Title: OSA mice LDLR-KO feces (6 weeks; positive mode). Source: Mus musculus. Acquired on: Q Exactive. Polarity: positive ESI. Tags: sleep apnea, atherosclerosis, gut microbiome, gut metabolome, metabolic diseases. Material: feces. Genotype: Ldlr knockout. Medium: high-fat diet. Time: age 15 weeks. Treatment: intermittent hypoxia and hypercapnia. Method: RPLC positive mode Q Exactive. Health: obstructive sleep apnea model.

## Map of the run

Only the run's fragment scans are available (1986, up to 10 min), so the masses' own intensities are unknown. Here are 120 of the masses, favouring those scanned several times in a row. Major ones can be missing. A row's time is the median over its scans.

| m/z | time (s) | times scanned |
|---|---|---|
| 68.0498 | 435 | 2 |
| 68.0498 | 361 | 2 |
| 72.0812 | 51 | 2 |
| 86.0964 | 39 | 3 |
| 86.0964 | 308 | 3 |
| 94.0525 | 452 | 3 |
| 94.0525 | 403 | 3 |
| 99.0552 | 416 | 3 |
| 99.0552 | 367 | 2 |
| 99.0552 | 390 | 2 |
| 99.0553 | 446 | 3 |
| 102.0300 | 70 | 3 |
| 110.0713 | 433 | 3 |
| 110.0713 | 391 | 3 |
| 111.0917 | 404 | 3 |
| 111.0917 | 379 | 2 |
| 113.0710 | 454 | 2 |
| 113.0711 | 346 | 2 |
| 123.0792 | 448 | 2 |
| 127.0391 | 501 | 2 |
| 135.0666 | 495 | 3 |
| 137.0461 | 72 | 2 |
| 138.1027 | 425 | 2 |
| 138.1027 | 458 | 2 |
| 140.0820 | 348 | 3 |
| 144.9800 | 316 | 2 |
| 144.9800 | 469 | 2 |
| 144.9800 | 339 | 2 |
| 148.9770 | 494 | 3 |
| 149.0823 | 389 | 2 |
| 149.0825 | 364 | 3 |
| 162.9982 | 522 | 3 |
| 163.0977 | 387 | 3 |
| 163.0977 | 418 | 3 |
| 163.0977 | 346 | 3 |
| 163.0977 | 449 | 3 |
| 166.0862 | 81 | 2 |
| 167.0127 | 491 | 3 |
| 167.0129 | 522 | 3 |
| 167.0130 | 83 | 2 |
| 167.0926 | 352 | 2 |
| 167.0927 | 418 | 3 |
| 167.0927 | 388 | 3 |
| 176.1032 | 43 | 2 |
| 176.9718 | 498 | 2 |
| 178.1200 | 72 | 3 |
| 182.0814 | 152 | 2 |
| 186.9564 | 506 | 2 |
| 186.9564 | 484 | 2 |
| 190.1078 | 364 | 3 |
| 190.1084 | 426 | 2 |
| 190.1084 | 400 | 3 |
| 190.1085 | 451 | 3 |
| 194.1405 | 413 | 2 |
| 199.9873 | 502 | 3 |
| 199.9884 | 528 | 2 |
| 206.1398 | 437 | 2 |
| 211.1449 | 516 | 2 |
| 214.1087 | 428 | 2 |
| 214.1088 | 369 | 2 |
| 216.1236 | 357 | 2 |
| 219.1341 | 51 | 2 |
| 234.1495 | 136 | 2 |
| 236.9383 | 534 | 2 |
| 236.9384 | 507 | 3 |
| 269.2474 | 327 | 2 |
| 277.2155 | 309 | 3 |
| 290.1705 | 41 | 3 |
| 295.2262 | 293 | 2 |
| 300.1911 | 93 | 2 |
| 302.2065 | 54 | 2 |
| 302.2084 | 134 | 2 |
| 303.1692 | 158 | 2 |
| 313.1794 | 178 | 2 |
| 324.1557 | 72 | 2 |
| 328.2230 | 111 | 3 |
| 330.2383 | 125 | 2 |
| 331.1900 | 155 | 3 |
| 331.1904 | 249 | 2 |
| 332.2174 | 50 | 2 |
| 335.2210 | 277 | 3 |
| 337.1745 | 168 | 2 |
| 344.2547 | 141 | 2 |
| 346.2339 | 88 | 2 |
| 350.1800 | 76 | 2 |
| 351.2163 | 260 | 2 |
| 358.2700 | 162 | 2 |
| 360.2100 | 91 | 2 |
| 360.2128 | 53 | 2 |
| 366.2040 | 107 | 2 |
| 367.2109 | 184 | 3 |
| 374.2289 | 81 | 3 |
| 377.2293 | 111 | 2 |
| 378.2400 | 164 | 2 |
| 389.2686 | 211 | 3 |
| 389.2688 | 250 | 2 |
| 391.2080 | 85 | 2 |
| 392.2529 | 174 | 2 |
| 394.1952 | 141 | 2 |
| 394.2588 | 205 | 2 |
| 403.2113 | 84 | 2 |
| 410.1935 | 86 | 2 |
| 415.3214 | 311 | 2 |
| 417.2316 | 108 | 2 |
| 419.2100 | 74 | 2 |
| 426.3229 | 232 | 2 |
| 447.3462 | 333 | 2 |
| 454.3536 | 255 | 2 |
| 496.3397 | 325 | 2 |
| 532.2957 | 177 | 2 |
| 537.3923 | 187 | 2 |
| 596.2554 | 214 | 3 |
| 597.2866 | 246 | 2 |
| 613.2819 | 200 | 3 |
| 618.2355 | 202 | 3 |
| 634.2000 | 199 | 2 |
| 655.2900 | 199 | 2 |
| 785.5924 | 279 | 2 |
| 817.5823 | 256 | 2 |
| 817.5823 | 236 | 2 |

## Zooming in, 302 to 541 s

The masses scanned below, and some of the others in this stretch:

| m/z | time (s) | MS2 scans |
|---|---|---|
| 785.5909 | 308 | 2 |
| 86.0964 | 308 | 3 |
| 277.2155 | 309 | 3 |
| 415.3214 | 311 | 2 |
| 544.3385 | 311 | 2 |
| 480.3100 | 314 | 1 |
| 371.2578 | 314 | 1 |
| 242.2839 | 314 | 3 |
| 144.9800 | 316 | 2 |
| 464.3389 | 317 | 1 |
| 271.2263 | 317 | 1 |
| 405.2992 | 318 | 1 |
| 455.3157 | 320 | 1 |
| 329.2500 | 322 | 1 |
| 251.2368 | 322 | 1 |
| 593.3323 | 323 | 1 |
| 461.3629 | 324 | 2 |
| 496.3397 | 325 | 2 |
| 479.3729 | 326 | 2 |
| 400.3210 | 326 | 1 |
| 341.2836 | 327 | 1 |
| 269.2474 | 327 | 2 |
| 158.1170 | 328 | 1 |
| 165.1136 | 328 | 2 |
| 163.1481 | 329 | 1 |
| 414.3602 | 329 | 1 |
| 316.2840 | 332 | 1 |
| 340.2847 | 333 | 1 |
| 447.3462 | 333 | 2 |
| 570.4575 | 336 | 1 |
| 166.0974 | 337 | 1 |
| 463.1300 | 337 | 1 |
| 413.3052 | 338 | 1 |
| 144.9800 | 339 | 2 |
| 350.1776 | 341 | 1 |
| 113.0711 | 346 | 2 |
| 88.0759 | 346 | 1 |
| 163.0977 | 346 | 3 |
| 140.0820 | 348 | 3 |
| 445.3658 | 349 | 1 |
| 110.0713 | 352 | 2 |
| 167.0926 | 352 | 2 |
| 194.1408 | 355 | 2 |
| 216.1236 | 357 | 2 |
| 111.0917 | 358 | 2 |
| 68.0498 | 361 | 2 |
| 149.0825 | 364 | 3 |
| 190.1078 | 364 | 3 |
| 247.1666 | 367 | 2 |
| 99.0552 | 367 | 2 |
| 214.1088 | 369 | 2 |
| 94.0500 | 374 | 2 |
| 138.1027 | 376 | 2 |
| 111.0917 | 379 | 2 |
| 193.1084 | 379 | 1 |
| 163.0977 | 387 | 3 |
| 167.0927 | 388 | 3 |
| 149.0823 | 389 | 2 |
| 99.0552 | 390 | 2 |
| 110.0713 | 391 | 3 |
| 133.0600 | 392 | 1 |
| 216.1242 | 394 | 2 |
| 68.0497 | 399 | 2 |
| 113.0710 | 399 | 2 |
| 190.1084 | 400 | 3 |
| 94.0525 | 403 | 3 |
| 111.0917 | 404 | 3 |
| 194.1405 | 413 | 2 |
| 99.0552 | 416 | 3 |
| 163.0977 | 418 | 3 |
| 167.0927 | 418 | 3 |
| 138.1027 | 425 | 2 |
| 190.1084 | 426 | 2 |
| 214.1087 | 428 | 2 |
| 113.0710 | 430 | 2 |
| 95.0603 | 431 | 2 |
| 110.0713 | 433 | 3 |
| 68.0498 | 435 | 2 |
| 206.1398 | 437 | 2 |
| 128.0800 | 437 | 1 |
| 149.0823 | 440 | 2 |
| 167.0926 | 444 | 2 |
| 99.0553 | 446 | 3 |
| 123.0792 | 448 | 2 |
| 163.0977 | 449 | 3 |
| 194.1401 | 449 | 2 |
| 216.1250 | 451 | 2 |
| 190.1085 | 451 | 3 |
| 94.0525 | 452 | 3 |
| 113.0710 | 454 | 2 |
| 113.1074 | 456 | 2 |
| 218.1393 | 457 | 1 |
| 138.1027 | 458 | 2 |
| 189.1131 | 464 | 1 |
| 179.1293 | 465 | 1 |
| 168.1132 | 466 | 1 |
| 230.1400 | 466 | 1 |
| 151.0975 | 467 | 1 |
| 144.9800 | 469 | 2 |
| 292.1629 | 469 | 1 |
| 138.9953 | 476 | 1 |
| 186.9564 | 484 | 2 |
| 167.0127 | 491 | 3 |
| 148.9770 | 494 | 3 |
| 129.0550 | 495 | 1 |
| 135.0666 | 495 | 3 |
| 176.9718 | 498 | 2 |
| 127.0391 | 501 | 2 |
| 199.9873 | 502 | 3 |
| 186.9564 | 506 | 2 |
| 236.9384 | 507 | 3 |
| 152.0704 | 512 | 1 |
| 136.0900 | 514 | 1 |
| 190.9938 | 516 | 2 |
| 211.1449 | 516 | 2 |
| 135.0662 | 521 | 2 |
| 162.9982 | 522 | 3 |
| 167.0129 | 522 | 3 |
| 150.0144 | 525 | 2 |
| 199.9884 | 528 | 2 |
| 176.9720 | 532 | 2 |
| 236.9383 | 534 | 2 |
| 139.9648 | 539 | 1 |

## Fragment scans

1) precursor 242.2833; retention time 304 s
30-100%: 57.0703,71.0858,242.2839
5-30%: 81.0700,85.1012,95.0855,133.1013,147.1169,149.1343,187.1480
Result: Ion formula probably C16H36N+. A better scan would help confirm this.

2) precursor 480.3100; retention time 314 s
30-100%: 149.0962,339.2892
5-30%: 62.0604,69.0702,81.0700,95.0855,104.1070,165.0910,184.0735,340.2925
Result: Assigned product ions: 339.2892 C21H39O3+, 165.0910 C10H13O2+, 149.0962 C10H13O+, 104.1070 C5H14NO+, 95.0855 C7H11+, 62.0604 C2H8NO+. Composition C23H47NO7P+; not identified further. Confidence 0.98. Likely class: Glycerophospholipids.

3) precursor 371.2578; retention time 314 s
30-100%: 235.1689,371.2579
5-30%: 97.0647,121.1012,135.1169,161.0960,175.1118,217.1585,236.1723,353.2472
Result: Composition C24H35O3+; not identified further. Confidence 1.00. Likely class: Steroids and steroid derivatives.

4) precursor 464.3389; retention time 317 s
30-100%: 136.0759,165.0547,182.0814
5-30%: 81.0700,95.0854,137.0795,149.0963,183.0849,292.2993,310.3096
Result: Fragment formulas: 292.2993 C20H38N+, 182.0814 C9H12NO3+, 165.0547 C9H9O3+, 136.0759 C8H10NO+. Ion C27H46NO5+, likely [M+H]+ of C27H45NO5; structure open. Confidence 0.97. Likely class: Carboxylic acids and derivatives.
Ranked candidates for C27H45NO5 [M+H]+: 6% CCCCCCC(O)CCCCCCCCCCC(=O)NC(Cc1ccc(O)cc1)C(=O)O (in silico); 4% CCCCCCCCCCCCCCCC(O)CC(=O)NC(Cc1ccc(O)cc1)C(=O)O (in silico); 90% other

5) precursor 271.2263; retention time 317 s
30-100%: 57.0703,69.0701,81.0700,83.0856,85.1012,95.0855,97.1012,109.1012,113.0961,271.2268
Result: Fragments: 113.0961 C7H13O+, 95.0855 C7H11+, 85.1012 C6H13+, 69.0701 C5H9+. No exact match. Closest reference: FA 18:1;O2 ([M+H-H2O]+ 297.2424), shifted by -26.0157 (-C2H2). That gives C16H31O3+. The link is tentative.

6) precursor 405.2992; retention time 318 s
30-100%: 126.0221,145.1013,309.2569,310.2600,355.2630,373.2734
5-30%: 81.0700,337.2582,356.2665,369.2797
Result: Fragment formulas: 373.2734 C24H37O3+, 369.2797 C25H37O2+, 355.2630 C24H35O2+, 309.2569 C23H33+, 145.1013 C11H13+, 81.0700 C6H9+. C25H40O4, [M+H]+: methyl (3alpha)-3-hydroxy-12-oxocholan-24-oate or an isomer (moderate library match). COC(=O)CCC(C)C1CCC2C3CCC4CC(O)CCC4(C)C3CC(=O)C12C. (Steroids and steroid derivatives)

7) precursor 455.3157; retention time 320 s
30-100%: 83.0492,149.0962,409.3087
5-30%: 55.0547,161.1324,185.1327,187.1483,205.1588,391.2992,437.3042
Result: Peaks explained: 437.3042 C29H41O3+, 409.3087 C28H41O2+, 149.0962 C10H13O+, 83.0492 C5H7O+. Composition C29H43O4+; not identified further. Confidence 0.97.

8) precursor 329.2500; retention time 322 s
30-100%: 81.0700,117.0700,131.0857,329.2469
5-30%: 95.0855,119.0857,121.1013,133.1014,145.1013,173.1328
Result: Fragment formulas: 131.0857 C10H11+, 117.0700 C9H9+, 81.0700 C6H9+. Composition C22H33O2+; not identified further. Confidence 0.92.

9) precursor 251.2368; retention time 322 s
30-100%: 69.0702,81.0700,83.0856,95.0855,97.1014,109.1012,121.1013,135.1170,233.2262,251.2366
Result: Peaks explained: 95.0855 C7H11+, 81.0700 C6H9+. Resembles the [M+H-H2O]+ spectrum of FA 18:1 (m/z 265.2526); the precursor differs by -CH2. Ion formula C17H31O+.

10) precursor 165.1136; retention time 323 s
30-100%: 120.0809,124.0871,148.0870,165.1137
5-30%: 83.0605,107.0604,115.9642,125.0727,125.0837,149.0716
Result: Peaks explained: 148.0870 C8H10N3+, 124.0871 C6H10N3+, 83.0605 C4H7N2+. Composition C8H13N4+; not identified further. Confidence 1.00.

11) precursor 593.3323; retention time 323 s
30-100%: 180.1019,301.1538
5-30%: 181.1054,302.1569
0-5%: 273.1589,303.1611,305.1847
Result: Composition C33H45N4O6+; not identified further. Confidence 1.00. Likely class: Tetrapyrroles and derivatives.

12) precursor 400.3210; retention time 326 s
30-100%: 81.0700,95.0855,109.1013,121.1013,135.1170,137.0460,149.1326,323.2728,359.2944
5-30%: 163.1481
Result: Fragments: 359.2944 C24H39O2+, 323.2728 C24H35+, 149.1326 C11H17+, 135.1170 C10H15+, 95.0855 C7H11+, 81.0700 C6H9+. Ion formula probably C26H42NO2+. Confidence 0.58.

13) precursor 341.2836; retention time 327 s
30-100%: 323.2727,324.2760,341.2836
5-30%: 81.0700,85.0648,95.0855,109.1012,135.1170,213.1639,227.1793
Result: Composition C24H37O+; not identified further. Confidence 1.00. Likely class: Steroids and steroid derivatives.

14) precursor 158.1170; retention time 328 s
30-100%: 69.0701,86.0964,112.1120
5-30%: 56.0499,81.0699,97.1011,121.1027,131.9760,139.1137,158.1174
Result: Assigned ions: 112.1120 C7H14N+, 69.0701 C5H9+. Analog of 4S-Hydroxy-2E-nonenal (CCCCCC(O)C=CC=O); mass difference +0.9952, +N -CH. Formula C8H15NO2, [M+H]+. The formula is firmer than the structure.

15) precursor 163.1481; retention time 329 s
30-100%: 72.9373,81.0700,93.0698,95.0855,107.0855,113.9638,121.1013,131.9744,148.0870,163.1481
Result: Precursor loses C3H6 to 121.1013, C4H8 to 107.0855, C5H8 to 95.0855. Composition C12H19+; not identified further. Another ion of the same compound would help confirm this. Much of the strong signal is not assigned to this ion.

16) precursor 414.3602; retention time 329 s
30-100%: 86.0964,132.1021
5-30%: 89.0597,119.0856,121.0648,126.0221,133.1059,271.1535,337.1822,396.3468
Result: Fragment formulas: 396.3468 C24H46NO3+, 132.1021 C6H14NO2+, 121.0648 C8H9O+, 119.0856 C9H11+, 86.0964 C5H12N+. Composition C24H48NO4+; not identified further. Confidence 1.00. Likely class: Carboxylic acids and derivatives.

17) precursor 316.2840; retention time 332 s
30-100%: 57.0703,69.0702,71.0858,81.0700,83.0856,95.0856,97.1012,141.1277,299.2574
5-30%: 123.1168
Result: Ion C18H38NO3+, likely [M+NH4]+ of C18H34O3; structure open. Confidence 0.97. Likely class: Fatty Acyls.

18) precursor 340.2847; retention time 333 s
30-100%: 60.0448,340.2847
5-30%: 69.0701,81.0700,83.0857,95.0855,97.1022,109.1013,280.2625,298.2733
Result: Assigned product ions: 298.2733 C18H36NO2+, 69.0701 C5H9+, 60.0448 C2H6NO+. Ion C20H38NO3+, likely [M+H]+ of C20H37NO3; structure open. Confidence 0.80. Likely class: Fatty Acyls.

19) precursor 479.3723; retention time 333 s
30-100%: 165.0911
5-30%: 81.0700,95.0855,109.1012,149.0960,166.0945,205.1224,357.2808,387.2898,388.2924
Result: Peaks explained: 165.0911 C10H13O2+, 95.0855 C7H11+, 81.0700 C6H9+. Ion C29H51O5+, likely [M+H]+ of C29H50O5; structure open. Confidence 0.97. Likely class: Prenol lipids.

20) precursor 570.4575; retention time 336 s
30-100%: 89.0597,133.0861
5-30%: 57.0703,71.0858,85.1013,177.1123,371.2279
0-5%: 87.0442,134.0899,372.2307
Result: Peaks explained: 177.1123 C8H17O4+, 133.0861 C6H13O3+, 89.0597 C4H9O2+. Ion C29H64NO9+, likely [M+NH4]+ of C29H60O9; structure open. Confidence 0.95. Likely class: Organooxygen compounds.
Ranked candidates for C29H60O9 [M+NH4]+: 26% CCCCCCCCCCCC(C)OCCOCCOCCOCCOCCOCCOCCOCCO; 14% CCCCCCCCCCCCCOCCOCCOCCOCCOCCOCCOCCOCCO; 4% CCCCCCCCCCC(CC)OCCOCCOCCOCCOCCOCCOCCOCCO (in silico); 3% CCCCCCC(CCCCCC)OCCOCCOCCOCCOCCOCCOCCOCCO (in silico); 53% other

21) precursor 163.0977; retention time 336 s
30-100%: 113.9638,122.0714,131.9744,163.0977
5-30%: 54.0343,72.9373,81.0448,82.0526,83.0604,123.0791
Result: Assigned product ions: 122.0714 C6H8N3+, 83.0604 C4H7N2+, 81.0448 C4H5N2+, 54.0343 C3H4N+. Ion formula probably C8H11N4+.

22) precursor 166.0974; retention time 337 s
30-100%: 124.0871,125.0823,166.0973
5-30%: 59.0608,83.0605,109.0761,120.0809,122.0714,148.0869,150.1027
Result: Precursor loses H2O to 148.0869, C2H2O to 124.0871. Ion C8H12N3O+, likely [M+H]+ of C8H11N3O; structure open. A better scan would help confirm this. Confidence 0.83.
Ranked candidates for C8H11N3O [M+H]+: 8% N-(2,5-dimethylpyrimidin-4-yl)acetamide, CC(=O)Nc1nc(C)ncc1C (in silico); 4% CC(=O)Nc1cnc(C)nc1C (in silico); 3% CC(=O)Nc1nc(C)cnc1C (in silico); 85% other

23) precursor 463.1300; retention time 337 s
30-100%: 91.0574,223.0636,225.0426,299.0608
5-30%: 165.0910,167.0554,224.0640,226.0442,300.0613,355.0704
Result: Likely siloxane background ion. Confidence 0.99.

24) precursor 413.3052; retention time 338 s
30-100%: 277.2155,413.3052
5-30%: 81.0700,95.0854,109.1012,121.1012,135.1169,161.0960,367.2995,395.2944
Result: Assigned ions: 395.2944 C27H39O2+, 277.2155 C18H29O2+, 161.0960 C11H13O+, 135.1169 C10H15+, 121.1012 C9H13+, 95.0854 C7H11+. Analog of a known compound (CC(CCC(=O)O)C1CCC2C3=CC=C4CC(=O)CCC4(C)C3CCC21C); mass difference +42.0470, +C3H6. So [M+H]+ of C27H40O3. The link is tentative.

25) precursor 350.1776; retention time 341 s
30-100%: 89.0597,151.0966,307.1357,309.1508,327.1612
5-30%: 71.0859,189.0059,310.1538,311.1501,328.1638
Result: Low-mass fragments fit 89.0597 C4H9O2+, 71.0859 C5H11+. No confident formula. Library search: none.

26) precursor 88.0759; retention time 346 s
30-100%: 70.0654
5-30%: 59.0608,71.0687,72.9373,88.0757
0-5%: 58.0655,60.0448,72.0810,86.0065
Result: Ion C4H10NO+, likely [M+H]+ of C4H9NO; structure open. Confidence 0.99.
Ranked candidates for C4H9NO [M+H]+: 12% 4-Aminobutanal, NCCCC=O; 88% other

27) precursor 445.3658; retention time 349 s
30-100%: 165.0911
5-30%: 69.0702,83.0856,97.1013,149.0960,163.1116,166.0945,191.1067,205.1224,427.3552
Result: Assigned product ions: 205.1224 C13H17O2+, 165.0911 C10H13O2+, 83.0856 C6H11+, 69.0702 C5H9+. Composition C29H49O3+; not identified further. Confidence 1.00. Likely class: Prenol lipids.

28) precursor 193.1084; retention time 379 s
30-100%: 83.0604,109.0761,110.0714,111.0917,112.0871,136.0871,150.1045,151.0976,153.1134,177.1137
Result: Precursor loses C2H2O to 151.0976. Ion formula probably C9H13N4O+. This spectrum alone may not be enough to confirm it. Confidence 0.77.

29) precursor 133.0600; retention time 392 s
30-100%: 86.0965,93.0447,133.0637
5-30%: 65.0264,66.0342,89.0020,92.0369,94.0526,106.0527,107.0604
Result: Low-mass fragments fit 66.0342 C4H4N+. No confident formula. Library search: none.

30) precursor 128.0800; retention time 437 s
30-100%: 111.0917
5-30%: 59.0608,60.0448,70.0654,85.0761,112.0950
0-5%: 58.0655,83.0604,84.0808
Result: Assigned product ions: 85.0761 C4H9N2+, 70.0654 C4H8N+, 60.0448 C2H6NO+, 59.0608 C2H7N2+. Ion formula probably C5H10N3O+. Much of the strong signal is not assigned to this ion.

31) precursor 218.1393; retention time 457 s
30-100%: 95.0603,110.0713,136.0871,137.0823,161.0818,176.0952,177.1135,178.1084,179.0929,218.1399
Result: Fragments: 137.0823 C6H9N4+, 136.0871 C7H10N3+. Composition C11H16N5+; not identified further. Confidence 0.95.

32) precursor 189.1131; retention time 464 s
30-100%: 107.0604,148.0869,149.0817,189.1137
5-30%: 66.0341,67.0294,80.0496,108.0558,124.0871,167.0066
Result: Assigned ions: 148.0869 C8H10N3+, 107.0604 C6H7N2+. Composition C10H13N4+; not identified further. May be an in-source fragment. Confidence 0.97.

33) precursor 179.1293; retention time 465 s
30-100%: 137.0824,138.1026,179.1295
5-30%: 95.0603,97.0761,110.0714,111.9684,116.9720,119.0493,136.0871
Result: Assigned product ions: 138.1026 C7H12N3+, 137.0824 C6H9N4+. Composition C9H15N4+; not identified further. Confidence 1.00.

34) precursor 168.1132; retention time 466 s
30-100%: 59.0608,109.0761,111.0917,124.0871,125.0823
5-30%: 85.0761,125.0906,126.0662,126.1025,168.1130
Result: Fragment formulas: 126.1025 C6H12N3+, 124.0871 C6H10N3+, 111.0917 C6H11N2+, 109.0761 C6H9N2+, 85.0761 C4H9N2+, 59.0608 C2H7N2+. Composition C8H14N3O+; not identified further. Confidence 0.99.

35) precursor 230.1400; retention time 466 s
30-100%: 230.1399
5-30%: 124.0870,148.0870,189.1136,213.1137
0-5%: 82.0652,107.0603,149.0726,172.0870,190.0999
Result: Fragments: 189.1136 C10H13N4+, 148.0870 C8H10N3+, 124.0870 C6H10N3+. Composition C12H16N5+; not identified further. Confidence 1.00. Likely class: Diazines.

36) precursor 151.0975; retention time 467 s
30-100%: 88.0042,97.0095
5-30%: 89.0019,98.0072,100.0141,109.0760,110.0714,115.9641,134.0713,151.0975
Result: Precursor loses NH3 to 134.0713. Composition C7H11N4+; not identified further. A better scan would help confirm this. Much of the strong signal is not assigned to this ion.

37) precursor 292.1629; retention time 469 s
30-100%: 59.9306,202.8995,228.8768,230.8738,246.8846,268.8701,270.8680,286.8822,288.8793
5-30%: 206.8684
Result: Likely inorganic or metal-containing ion. Confidence 0.80.

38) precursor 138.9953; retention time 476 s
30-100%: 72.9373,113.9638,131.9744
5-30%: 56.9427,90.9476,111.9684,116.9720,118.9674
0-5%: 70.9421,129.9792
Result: Likely inorganic or metal-containing ion. Confidence 0.80.

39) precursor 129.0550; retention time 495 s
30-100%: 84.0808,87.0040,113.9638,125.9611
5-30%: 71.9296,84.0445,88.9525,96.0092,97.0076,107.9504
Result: Low-mass fragments fit 84.0445 C4H6NO+. No confident formula. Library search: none.

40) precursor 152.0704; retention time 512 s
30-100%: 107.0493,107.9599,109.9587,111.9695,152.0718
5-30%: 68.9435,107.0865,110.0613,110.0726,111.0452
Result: Precursor loses CH3NO to 107.0493. Assigned product ions: 111.0452 C6H7O2+, 110.0613 C6H8NO+, 107.0493 C7H7O+. Ion C8H10NO2+, likely [M+H]+ of C8H9NO2; structure open. Much of the strong signal is not assigned to this ion.

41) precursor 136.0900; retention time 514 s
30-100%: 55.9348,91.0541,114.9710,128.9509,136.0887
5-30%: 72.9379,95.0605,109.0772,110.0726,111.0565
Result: Low-mass fragments fit 109.0772 C6H9N2+, 91.0541 C7H7+. No confident formula. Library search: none.

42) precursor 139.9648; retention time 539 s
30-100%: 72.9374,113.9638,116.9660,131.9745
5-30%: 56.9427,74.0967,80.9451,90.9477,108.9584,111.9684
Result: Likely inorganic or metal-containing ion. Confidence 0.80.

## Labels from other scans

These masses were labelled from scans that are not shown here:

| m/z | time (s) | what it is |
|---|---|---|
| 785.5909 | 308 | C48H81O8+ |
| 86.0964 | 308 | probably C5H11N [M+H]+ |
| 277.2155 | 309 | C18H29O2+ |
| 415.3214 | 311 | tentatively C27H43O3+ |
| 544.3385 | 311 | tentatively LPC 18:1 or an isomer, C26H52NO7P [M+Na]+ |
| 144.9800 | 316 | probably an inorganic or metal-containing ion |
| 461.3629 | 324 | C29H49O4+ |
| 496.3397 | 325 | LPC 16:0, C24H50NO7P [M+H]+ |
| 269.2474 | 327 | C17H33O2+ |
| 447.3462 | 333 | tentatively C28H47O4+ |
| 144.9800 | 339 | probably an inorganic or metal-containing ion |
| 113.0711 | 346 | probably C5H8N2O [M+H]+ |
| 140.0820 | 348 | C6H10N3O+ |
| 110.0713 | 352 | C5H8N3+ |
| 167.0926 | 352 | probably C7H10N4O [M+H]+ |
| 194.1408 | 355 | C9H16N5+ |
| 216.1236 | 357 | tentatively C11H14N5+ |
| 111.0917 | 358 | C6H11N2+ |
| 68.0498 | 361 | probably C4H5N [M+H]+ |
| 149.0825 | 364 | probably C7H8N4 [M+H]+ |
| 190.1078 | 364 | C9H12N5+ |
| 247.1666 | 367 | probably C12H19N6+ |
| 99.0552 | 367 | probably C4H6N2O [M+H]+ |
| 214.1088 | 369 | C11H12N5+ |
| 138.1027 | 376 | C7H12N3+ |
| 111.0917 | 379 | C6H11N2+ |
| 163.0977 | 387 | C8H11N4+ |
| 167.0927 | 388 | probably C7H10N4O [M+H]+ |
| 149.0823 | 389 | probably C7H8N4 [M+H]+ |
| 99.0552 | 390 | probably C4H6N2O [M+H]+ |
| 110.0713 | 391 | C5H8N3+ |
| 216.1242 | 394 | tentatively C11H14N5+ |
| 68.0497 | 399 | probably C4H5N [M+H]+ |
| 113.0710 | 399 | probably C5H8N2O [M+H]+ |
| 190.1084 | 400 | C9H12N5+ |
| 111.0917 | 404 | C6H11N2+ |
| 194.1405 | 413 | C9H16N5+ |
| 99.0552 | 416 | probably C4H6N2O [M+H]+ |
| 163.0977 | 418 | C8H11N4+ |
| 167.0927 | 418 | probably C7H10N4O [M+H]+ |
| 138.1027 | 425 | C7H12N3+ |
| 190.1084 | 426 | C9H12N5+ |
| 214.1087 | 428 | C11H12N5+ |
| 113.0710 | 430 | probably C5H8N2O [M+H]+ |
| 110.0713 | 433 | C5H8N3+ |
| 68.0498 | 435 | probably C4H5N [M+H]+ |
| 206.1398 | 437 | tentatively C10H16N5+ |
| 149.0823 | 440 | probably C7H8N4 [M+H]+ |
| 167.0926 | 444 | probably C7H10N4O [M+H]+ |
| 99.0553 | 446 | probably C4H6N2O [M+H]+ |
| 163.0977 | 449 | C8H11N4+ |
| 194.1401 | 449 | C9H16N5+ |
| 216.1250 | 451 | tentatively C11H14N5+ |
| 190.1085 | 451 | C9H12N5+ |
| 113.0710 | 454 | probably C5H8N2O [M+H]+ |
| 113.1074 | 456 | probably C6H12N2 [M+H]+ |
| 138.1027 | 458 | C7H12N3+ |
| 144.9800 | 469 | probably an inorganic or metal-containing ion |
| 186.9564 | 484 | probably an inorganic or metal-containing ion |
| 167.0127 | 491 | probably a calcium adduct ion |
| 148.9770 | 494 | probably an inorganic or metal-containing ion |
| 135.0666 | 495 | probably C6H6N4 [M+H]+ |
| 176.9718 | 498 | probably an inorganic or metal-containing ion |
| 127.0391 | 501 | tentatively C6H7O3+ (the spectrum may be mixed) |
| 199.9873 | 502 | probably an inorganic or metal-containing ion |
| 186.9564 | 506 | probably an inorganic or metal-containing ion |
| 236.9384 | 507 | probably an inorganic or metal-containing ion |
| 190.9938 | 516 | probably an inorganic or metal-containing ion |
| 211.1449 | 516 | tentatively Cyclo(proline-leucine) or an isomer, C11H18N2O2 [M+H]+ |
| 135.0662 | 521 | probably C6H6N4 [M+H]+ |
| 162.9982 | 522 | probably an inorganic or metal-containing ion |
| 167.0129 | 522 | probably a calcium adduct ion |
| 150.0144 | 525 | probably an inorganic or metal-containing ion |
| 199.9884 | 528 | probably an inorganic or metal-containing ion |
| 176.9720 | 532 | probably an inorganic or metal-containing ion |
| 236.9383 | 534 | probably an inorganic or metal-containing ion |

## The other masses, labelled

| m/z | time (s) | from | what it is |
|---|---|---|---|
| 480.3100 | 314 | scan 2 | C23H47NO7P+ |
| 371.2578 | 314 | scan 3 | C24H35O3+ |
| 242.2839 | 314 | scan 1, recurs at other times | tentatively C16H36N+ (perhaps background, or a peak's tail) |
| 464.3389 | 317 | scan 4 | probably C27H45NO5 [M+H]+ |
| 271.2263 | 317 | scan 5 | C16H31O3+ |
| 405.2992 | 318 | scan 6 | tentatively methyl (3alpha)-3-hydroxy-12-oxocholan-24-oate or an isomer, C25H40O4 [M+H]+ |
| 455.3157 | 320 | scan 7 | C29H43O4+ |
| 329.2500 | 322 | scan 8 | C22H33O2+ |
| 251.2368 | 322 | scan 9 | C17H31O+ |
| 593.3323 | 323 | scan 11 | C33H45N4O6+ |
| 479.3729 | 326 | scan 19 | probably C29H50O5 [M+H]+ |
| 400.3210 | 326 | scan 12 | tentatively C26H42NO2+ |
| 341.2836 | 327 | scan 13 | C24H37O+ |
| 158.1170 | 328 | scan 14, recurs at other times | probably C8H15NO2 [M+H]+ (perhaps background, or a peak's tail) |
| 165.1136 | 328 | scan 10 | C8H13N4+ |
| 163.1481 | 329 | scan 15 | probably C12H19+ (the spectrum may be mixed) |
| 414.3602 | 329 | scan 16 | C24H48NO4+ |
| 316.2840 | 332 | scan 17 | probably C18H34O3 [M+NH4]+ |
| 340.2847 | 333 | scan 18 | probably C20H37NO3 [M+H]+ |
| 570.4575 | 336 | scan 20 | probably C29H60O9 [M+NH4]+ |
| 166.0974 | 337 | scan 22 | probably C8H11N3O [M+H]+ |
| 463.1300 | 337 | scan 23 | probably a siloxane background ion |
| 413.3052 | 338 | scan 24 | probably C27H40O3 [M+H]+ |
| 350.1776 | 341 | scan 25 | unassigned |
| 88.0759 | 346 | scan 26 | probably C4H9NO [M+H]+ |
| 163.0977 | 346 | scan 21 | tentatively C8H11N4+ |
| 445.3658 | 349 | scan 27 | C29H49O3+ |
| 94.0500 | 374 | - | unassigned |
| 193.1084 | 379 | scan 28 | tentatively C9H13N4O+ |
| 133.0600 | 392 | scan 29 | unassigned |
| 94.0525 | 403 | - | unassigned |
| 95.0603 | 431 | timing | probably [M+H-H2O]+ of the molecule that gives 113.0710 (C5H8N2O) |
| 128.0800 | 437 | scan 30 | tentatively C5H10N3O+ (the spectrum may be mixed) |
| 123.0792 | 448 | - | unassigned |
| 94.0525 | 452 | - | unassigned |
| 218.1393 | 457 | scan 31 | C11H16N5+ |
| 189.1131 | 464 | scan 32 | C10H13N4+ |
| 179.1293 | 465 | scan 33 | C9H15N4+ |
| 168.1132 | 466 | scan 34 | C8H14N3O+ |
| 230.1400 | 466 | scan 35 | C12H16N5+ |
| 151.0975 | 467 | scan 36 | probably C7H11N4+ (the spectrum may be mixed) |
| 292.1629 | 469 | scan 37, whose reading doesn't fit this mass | unassigned |
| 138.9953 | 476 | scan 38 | probably an inorganic or metal-containing ion |
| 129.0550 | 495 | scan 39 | unassigned |
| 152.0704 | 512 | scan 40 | probably C8H9NO2 [M+H]+ (the spectrum may be mixed) |
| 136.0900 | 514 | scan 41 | unassigned |
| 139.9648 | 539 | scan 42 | probably an inorganic or metal-containing ion |

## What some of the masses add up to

- At 430 s, 2 masses probably come from one molecule, C5H8N2O: 113.0710 [M+H]+ and 95.0603 [M+H-H2O]+.